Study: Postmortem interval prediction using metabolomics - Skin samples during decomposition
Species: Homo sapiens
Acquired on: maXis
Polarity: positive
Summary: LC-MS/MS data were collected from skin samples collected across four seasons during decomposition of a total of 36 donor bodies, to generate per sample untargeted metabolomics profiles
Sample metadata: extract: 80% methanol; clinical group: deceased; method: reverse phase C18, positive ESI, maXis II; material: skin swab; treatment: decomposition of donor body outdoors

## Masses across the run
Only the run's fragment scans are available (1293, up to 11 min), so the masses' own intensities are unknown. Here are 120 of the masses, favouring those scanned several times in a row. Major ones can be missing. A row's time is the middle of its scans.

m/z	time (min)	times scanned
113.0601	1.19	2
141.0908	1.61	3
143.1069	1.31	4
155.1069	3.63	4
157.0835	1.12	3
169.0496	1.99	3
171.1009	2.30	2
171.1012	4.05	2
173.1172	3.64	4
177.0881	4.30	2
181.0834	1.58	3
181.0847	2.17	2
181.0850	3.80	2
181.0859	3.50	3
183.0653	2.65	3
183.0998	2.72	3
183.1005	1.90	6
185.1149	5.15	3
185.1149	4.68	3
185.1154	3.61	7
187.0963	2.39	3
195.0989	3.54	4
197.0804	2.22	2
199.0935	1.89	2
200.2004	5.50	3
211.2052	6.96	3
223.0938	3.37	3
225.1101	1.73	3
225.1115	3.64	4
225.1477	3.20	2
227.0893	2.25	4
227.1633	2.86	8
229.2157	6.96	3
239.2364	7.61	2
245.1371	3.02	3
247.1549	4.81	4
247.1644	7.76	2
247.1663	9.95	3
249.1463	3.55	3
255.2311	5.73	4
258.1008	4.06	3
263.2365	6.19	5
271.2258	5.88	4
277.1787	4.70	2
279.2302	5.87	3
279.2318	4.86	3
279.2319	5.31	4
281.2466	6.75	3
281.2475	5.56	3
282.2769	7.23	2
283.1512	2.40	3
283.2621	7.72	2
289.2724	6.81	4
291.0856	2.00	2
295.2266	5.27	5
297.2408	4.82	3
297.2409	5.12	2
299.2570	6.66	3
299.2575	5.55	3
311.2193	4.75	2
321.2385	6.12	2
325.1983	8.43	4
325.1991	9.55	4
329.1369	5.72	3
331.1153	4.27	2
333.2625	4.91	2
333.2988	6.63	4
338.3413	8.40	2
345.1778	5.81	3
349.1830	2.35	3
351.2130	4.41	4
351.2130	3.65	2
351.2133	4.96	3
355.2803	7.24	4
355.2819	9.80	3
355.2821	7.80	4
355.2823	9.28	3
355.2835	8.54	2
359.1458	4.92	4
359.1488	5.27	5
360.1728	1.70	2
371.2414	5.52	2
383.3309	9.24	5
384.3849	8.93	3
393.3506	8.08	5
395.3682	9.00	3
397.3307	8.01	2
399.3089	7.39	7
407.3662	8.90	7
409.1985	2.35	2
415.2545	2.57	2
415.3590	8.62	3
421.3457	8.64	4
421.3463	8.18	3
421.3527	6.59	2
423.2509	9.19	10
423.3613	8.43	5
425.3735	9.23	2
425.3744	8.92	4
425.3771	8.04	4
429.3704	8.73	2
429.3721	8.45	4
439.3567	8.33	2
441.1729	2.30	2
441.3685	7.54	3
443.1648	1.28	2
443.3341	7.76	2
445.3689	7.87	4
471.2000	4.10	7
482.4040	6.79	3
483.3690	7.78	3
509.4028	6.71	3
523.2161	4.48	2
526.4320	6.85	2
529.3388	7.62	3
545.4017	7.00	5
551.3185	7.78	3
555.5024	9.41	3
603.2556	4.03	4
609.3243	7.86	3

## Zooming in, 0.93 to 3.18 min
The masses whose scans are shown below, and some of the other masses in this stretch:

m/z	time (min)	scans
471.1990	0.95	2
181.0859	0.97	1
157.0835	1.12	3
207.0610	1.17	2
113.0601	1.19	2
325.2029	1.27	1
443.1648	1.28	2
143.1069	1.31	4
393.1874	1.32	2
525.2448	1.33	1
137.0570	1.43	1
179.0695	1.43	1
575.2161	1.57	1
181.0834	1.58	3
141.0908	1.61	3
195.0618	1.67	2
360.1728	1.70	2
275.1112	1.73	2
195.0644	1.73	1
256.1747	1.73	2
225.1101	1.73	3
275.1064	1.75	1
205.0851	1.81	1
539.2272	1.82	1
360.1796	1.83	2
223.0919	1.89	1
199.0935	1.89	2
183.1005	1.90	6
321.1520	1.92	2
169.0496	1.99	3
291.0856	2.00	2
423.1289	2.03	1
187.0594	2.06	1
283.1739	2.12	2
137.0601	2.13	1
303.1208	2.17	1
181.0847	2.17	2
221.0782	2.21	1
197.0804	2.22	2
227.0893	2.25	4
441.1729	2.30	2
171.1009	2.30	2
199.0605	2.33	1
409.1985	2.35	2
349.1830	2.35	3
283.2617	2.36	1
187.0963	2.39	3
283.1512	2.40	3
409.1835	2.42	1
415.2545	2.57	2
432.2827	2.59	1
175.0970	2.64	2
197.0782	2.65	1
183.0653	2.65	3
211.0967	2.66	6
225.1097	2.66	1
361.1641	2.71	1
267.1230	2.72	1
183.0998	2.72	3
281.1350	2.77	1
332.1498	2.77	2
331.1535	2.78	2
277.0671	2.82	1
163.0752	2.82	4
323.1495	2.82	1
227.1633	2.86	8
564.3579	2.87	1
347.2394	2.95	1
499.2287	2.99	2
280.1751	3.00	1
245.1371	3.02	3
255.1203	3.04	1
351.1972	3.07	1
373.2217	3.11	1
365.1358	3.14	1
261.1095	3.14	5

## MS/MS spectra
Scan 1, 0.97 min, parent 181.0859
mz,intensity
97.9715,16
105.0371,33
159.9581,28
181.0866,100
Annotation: Composition C10H13O3+; not identified further. Another ion of the same compound would help confirm this.

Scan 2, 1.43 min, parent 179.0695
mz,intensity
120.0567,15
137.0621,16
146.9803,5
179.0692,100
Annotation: Best ion formula, uncertain: C10H11O3+.

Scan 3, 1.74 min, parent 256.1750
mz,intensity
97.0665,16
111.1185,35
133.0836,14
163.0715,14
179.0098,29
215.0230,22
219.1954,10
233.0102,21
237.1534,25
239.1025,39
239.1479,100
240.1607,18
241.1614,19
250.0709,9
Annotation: Mass differences fit NH3 to 239.1479. Composition C10H26NO6+; not identified further. A better scan would help confirm this. Much of the strong signal is not assigned to this ion.

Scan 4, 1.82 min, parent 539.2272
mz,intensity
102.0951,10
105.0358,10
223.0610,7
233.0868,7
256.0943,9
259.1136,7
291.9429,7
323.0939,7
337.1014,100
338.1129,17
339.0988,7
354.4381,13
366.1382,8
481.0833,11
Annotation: Best ion formula, uncertain: C28H36NaO9+. A better scan would help confirm this. (p = 0.75)

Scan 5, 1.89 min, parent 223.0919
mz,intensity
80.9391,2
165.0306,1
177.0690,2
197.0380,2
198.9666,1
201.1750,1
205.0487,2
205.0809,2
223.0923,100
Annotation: Mass differences fit H2O to 205.0809. Best ion formula, uncertain: C10H16NaO4+. A better scan would help confirm this.

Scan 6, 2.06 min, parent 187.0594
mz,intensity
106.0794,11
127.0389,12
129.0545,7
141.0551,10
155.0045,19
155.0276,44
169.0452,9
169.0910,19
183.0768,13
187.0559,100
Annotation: Mass differences fit CH2O2 to 141.0551, C2H4O2 to 127.0389.

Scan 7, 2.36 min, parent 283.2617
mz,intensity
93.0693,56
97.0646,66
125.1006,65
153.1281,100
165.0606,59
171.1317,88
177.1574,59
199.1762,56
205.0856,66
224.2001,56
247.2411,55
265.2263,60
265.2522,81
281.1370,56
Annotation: Mass differences fit H2O to 265.2522, 2 H2O to 247.2411. Assigned product ions: 265.2522 C18H33O+, 153.1281 C10H17O+, 97.0646 C6H9O+. Best ion formula, uncertain: C18H35O2+.

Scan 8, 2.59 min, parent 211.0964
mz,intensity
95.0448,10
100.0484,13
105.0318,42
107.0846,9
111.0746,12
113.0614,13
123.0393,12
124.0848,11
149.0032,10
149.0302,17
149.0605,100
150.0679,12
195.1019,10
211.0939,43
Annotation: Fragments: 149.0605 C9H9O2+, 113.0614 C6H9O2+, 105.0318 C7H5O+. Ion C11H15O4+, likely [M+H]+ of C11H14O4; structure open. (p = 0.72).
Candidates for C11H14O4 [M+H]+, with the chance of each:
- 0.45 2-(2-Hydroxyethoxy)ethyl benzoate, O=C(OCCOCCO)c1ccccc1
- 0.55 other

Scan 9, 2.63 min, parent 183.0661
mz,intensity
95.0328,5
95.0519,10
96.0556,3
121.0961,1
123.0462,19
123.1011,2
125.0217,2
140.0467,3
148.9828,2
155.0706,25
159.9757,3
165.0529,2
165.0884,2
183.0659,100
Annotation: Mass differences fit CO to 155.0706, C2H4O2 to 123.0462. Composition C9H11O4+; not identified further. A better scan would help confirm this.

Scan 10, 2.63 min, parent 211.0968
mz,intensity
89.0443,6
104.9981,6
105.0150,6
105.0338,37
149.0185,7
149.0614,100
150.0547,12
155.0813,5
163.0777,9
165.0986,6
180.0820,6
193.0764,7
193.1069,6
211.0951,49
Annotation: [M+H]+ of C11H14O4, probably 2-(2-Hydroxyethoxy)ethyl benzoate, O=C(OCCOCCO)c1ccccc1. (p = 0.76). Likely class: Benzene and substituted derivatives. A better scan would help confirm this.
Candidates for C11H14O4 [M+H]+, with the chance of each:
- 0.76 2-(2-Hydroxyethoxy)ethyl benzoate, O=C(OCCOCCO)c1ccccc1
- 0.24 other

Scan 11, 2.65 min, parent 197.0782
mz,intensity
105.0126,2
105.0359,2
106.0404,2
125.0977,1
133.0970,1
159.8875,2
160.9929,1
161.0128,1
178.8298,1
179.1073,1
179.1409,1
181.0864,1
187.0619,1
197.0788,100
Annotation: Best ion formula, uncertain: C10H13O4+. A better scan would help confirm this.

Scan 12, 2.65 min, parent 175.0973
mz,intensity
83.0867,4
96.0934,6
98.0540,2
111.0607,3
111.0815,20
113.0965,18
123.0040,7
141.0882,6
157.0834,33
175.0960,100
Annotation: Mass differences fit CH2O2 + H2O to 111.0815. Peaks explained: 113.0965 C7H13O+, 111.0815 C7H11O+, 83.0867 C6H11+. Ion C8H15O4+, likely [M+H]+ of C8H14O4; structure open. (p = 0.96).
Candidates for C8H14O4 [M+H]+, with the chance of each:
- 0.34 Suberic acid, O=C(O)CCCCCCC(=O)O
- 0.05 2-hydroxy-8-oxooctanoic acid, O=CCCCCCC(O)C(=O)O
- 0.61 other

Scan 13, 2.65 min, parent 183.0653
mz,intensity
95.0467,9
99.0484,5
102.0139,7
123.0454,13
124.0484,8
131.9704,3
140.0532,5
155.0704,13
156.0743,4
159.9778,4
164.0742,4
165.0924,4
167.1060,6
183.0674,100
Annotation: Mass differences fit CO to 155.0704, C2H4O2 to 123.0454. Assigned product ions: 155.0704 C8H11O3+, 123.0454 C7H7O2+. Ion C9H11O4+, likely [M+H]+ of C9H10O4; structure open.

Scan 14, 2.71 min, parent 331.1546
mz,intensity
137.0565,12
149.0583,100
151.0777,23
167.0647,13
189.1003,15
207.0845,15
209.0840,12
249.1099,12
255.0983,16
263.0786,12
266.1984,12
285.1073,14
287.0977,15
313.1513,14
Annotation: Best ion formula, uncertain: C19H23O5+. A better scan would help confirm this. Much of the strong signal is not assigned to this ion.

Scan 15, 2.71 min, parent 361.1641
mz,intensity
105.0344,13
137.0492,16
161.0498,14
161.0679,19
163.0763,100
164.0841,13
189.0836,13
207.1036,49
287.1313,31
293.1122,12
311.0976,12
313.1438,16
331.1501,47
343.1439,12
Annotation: Fragments: 207.1036 C12H15O3+, 163.0763 C10H11O2+. Best ion formula, uncertain: C20H25O6+. (p = 0.83)

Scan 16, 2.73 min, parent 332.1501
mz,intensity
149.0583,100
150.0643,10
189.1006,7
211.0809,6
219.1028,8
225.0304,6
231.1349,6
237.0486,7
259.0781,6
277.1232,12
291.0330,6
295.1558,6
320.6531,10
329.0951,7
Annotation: Composition C18H22NO5+; not identified further. A better scan would help confirm this. (p = 0.91)

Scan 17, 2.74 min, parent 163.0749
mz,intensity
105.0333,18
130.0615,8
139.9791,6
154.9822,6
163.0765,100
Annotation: Ion C10H11O2+, likely [M+H]+ of C10H10O2; structure open.

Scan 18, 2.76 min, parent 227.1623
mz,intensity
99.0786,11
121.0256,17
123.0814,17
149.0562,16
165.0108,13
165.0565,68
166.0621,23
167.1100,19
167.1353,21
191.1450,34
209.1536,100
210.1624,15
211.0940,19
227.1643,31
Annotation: Mass differences fit H2O to 209.1536. Assigned product ions: 209.1536 C13H21O2+, 191.1450 C13H19O+, 123.0814 C8H11O+. Best ion formula, uncertain: C13H23O3+. Much of the strong signal is not assigned to this ion.

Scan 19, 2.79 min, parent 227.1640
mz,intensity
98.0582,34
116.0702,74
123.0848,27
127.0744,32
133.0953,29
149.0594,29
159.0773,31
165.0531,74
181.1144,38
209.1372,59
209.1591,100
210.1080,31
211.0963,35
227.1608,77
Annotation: Composition C13H23O3+; not identified further. A better scan would help confirm this.

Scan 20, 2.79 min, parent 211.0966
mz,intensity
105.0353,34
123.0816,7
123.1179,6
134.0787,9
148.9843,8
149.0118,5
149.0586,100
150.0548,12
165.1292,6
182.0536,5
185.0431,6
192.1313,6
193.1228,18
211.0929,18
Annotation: Ion C11H15O4+, likely [M+H]+ of C11H14O4; structure open. A better scan would help confirm this. (p = 0.78).
Candidates for C11H14O4 [M+H]+, with the chance of each:
- 0.31 2-(2-Hydroxyethoxy)ethyl benzoate, O=C(OCCOCCO)c1ccccc1
- 0.69 other

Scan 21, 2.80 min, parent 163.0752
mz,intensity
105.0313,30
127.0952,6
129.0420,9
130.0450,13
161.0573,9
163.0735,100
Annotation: Composition C10H11O2+; not identified further. A better scan would help confirm this.

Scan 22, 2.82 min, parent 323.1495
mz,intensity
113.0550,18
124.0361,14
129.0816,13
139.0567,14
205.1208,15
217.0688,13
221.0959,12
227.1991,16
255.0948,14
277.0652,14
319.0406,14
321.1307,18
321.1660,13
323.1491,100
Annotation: Best ion formula, uncertain: C17H23O6+. The call may need more than this one scan.

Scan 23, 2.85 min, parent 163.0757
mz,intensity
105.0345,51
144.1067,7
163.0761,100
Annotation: Best ion formula, uncertain: C10H11O2+. (p = 0.80).
Candidates for C10H10O2 [M+H]+, with the chance of each:
- 0.08 Allyl benzoate, C=CCOC(=O)c1ccccc1
- 0.08 Benzoylacetone, CC(=O)CC(=O)c1ccccc1
- 0.84 other

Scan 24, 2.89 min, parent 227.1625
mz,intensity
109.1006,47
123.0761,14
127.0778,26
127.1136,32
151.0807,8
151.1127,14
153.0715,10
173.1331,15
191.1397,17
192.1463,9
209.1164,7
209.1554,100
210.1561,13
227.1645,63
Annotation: Mass differences fit 3 H2O to 173.1331. Assigned product ions: 209.1554 C13H21O2+, 127.1136 C8H15O+, 109.1006 C8H13+. Best ion formula, uncertain: C13H23O3+. (p = 0.84)

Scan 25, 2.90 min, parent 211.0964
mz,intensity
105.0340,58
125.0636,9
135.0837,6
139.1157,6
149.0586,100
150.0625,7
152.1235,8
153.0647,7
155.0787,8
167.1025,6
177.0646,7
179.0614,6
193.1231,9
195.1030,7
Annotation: [M+H]+ of C11H14O4, probably 2-(2-Hydroxyethoxy)ethyl benzoate, O=C(OCCOCCO)c1ccccc1. (p = 0.71). Likely class: Benzene and substituted derivatives. A better scan would help confirm this.
Candidates for C11H14O4 [M+H]+, with the chance of each:
- 0.71 2-(2-Hydroxyethoxy)ethyl benzoate, O=C(OCCOCCO)c1ccccc1
- 0.29 other

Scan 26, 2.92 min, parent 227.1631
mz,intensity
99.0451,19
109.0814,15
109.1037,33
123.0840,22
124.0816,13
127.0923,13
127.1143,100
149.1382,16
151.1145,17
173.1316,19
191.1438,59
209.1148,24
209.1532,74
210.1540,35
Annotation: Mass differences fit H2O to 209.1532, 2 H2O to 191.1438, 3 H2O to 173.1316. By mass alone: 149.1382 C5H17N4O+.

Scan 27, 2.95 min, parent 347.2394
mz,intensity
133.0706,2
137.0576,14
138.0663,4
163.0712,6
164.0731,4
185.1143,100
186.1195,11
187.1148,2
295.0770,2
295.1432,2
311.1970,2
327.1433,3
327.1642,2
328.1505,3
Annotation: Composition C16H36NaO6+; not identified further. A better scan would help confirm this. (p = 0.96)

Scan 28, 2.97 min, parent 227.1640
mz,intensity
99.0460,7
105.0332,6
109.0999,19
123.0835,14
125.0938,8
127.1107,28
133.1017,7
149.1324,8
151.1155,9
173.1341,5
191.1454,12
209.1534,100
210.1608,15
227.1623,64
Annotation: Mass differences fit H2O to 209.1534, 2 H2O to 191.1454. Assigned product ions: 209.1534 C13H21O2+, 149.1324 C11H17+, 133.1017 C10H13+, 127.1107 C8H15O+, 109.0999 C8H13+, 105.0332 C7H5O+. Ion C13H23O3+, likely [M+H]+ of C13H22O3; structure open. (p = 0.90)

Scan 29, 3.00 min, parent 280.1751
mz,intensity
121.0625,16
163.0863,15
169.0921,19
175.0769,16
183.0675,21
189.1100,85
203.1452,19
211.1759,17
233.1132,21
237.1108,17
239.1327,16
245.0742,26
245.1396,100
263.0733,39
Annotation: Mass differences fit H2O + NH3 to 245.1396. Composition C12H26NO6+; not identified further. A better scan would help confirm this. Much of the strong signal is not assigned to this ion.

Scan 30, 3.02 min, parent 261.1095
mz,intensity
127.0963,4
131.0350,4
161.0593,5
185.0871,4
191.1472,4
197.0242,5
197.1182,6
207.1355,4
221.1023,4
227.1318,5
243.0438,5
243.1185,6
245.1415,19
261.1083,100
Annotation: Best ion formula, uncertain: C13H18NaO4+. Another ion of the same compound would help confirm this.

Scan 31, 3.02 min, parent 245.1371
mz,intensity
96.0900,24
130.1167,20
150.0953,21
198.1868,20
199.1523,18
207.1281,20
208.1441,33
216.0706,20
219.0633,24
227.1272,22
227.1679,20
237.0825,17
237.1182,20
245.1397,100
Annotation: Mass differences fit H2O to 227.1272. Best ion formula, uncertain: C12H21O5+. A better scan would help confirm this. Much of the strong signal is not assigned to this ion.

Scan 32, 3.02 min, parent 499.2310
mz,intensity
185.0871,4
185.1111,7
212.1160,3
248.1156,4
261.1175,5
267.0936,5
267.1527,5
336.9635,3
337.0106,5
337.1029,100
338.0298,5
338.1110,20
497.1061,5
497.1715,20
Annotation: Ion C26H36NaO8+, likely [2M+Na]+ of C13H18O4; structure open. (p = 0.82) Likely class: Benzene and substituted derivatives. Another ion of the same compound would help confirm this.

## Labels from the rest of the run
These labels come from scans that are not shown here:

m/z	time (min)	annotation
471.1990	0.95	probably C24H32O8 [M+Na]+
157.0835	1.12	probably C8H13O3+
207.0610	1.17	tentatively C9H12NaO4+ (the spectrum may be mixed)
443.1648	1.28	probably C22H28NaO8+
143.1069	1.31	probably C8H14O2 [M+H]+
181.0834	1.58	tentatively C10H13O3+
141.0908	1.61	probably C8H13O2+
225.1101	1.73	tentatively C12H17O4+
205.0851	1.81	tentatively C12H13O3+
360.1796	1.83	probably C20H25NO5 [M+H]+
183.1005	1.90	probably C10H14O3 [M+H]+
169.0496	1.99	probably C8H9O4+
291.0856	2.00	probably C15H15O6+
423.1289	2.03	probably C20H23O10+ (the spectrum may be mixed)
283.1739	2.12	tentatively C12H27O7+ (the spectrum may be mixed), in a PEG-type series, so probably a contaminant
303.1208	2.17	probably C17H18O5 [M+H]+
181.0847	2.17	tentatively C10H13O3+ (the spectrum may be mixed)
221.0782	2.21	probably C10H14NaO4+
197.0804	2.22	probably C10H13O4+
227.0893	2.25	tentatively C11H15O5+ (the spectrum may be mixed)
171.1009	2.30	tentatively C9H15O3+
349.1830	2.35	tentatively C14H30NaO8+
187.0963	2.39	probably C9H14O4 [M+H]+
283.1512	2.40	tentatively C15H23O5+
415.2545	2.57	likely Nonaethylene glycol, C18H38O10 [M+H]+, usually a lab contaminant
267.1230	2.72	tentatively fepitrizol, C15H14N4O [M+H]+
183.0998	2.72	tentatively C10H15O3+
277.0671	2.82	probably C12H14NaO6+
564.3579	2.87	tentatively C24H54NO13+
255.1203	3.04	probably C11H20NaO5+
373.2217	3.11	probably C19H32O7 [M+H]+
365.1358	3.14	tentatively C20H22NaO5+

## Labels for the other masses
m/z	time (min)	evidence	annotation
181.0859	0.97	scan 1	probably C10H13O3+
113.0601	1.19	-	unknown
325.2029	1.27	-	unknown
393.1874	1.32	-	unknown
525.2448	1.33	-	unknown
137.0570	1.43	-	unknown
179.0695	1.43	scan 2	tentatively C10H11O3+
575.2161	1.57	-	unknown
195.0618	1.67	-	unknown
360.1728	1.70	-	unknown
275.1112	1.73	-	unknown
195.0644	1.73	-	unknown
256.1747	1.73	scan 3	probably C10H26NO6+ (the spectrum may be mixed)
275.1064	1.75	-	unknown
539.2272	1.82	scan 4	tentatively C28H36NaO9+
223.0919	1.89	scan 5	tentatively C10H16NaO4+
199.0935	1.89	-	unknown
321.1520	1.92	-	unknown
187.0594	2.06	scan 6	unknown
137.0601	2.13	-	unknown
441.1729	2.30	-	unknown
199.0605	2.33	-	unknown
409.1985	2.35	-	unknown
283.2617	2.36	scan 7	tentatively C18H35O2+
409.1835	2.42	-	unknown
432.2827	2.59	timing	probably [M+NH4]+ of the molecule that gives 415.2545 (likely Nonaethylene glycol), usually a lab contaminant
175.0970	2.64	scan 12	probably C8H14O4 [M+H]+
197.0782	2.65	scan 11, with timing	tentatively C10H13O4+, though it may just be [M+Na]+ of the molecule that gives 175.0970 (C8H14O4)
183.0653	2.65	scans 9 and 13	probably C9H10O4 [M+H]+
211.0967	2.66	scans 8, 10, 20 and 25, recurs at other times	likely 2-(2-Hydroxyethoxy)ethyl benzoate, C11H14O4 [M+H]+, usually a lab contaminant (perhaps background, or a peak's tail)
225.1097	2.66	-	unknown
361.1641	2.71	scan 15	tentatively C20H25O6+
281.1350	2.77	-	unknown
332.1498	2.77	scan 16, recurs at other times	probably C18H22NO5+ (perhaps background, or a peak's tail)
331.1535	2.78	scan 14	tentatively C19H23O5+ (the spectrum may be mixed)
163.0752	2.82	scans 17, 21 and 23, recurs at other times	probably C10H10O2 [M+H]+ (perhaps background, or a peak's tail)
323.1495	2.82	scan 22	tentatively C17H23O6+
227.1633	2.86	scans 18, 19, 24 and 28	probably C13H22O3 [M+H]+
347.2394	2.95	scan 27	probably C16H36NaO6+
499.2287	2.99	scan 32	probably C13H18O4 [2M+Na]+
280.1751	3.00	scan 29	probably C12H26NO6+ (the spectrum may be mixed)
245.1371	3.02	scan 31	tentatively C12H21O5+ (the spectrum may be mixed)
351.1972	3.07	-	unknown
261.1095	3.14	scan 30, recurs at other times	tentatively C13H18NaO4+ (perhaps background, or a peak's tail)

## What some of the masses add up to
- At 2.57 min, 2 masses probably come from one molecule, likely Nonaethylene glycol (C18H38O10), usually a lab contaminant: 415.2545 [M+H]+ and 432.2827 [M+NH4]+.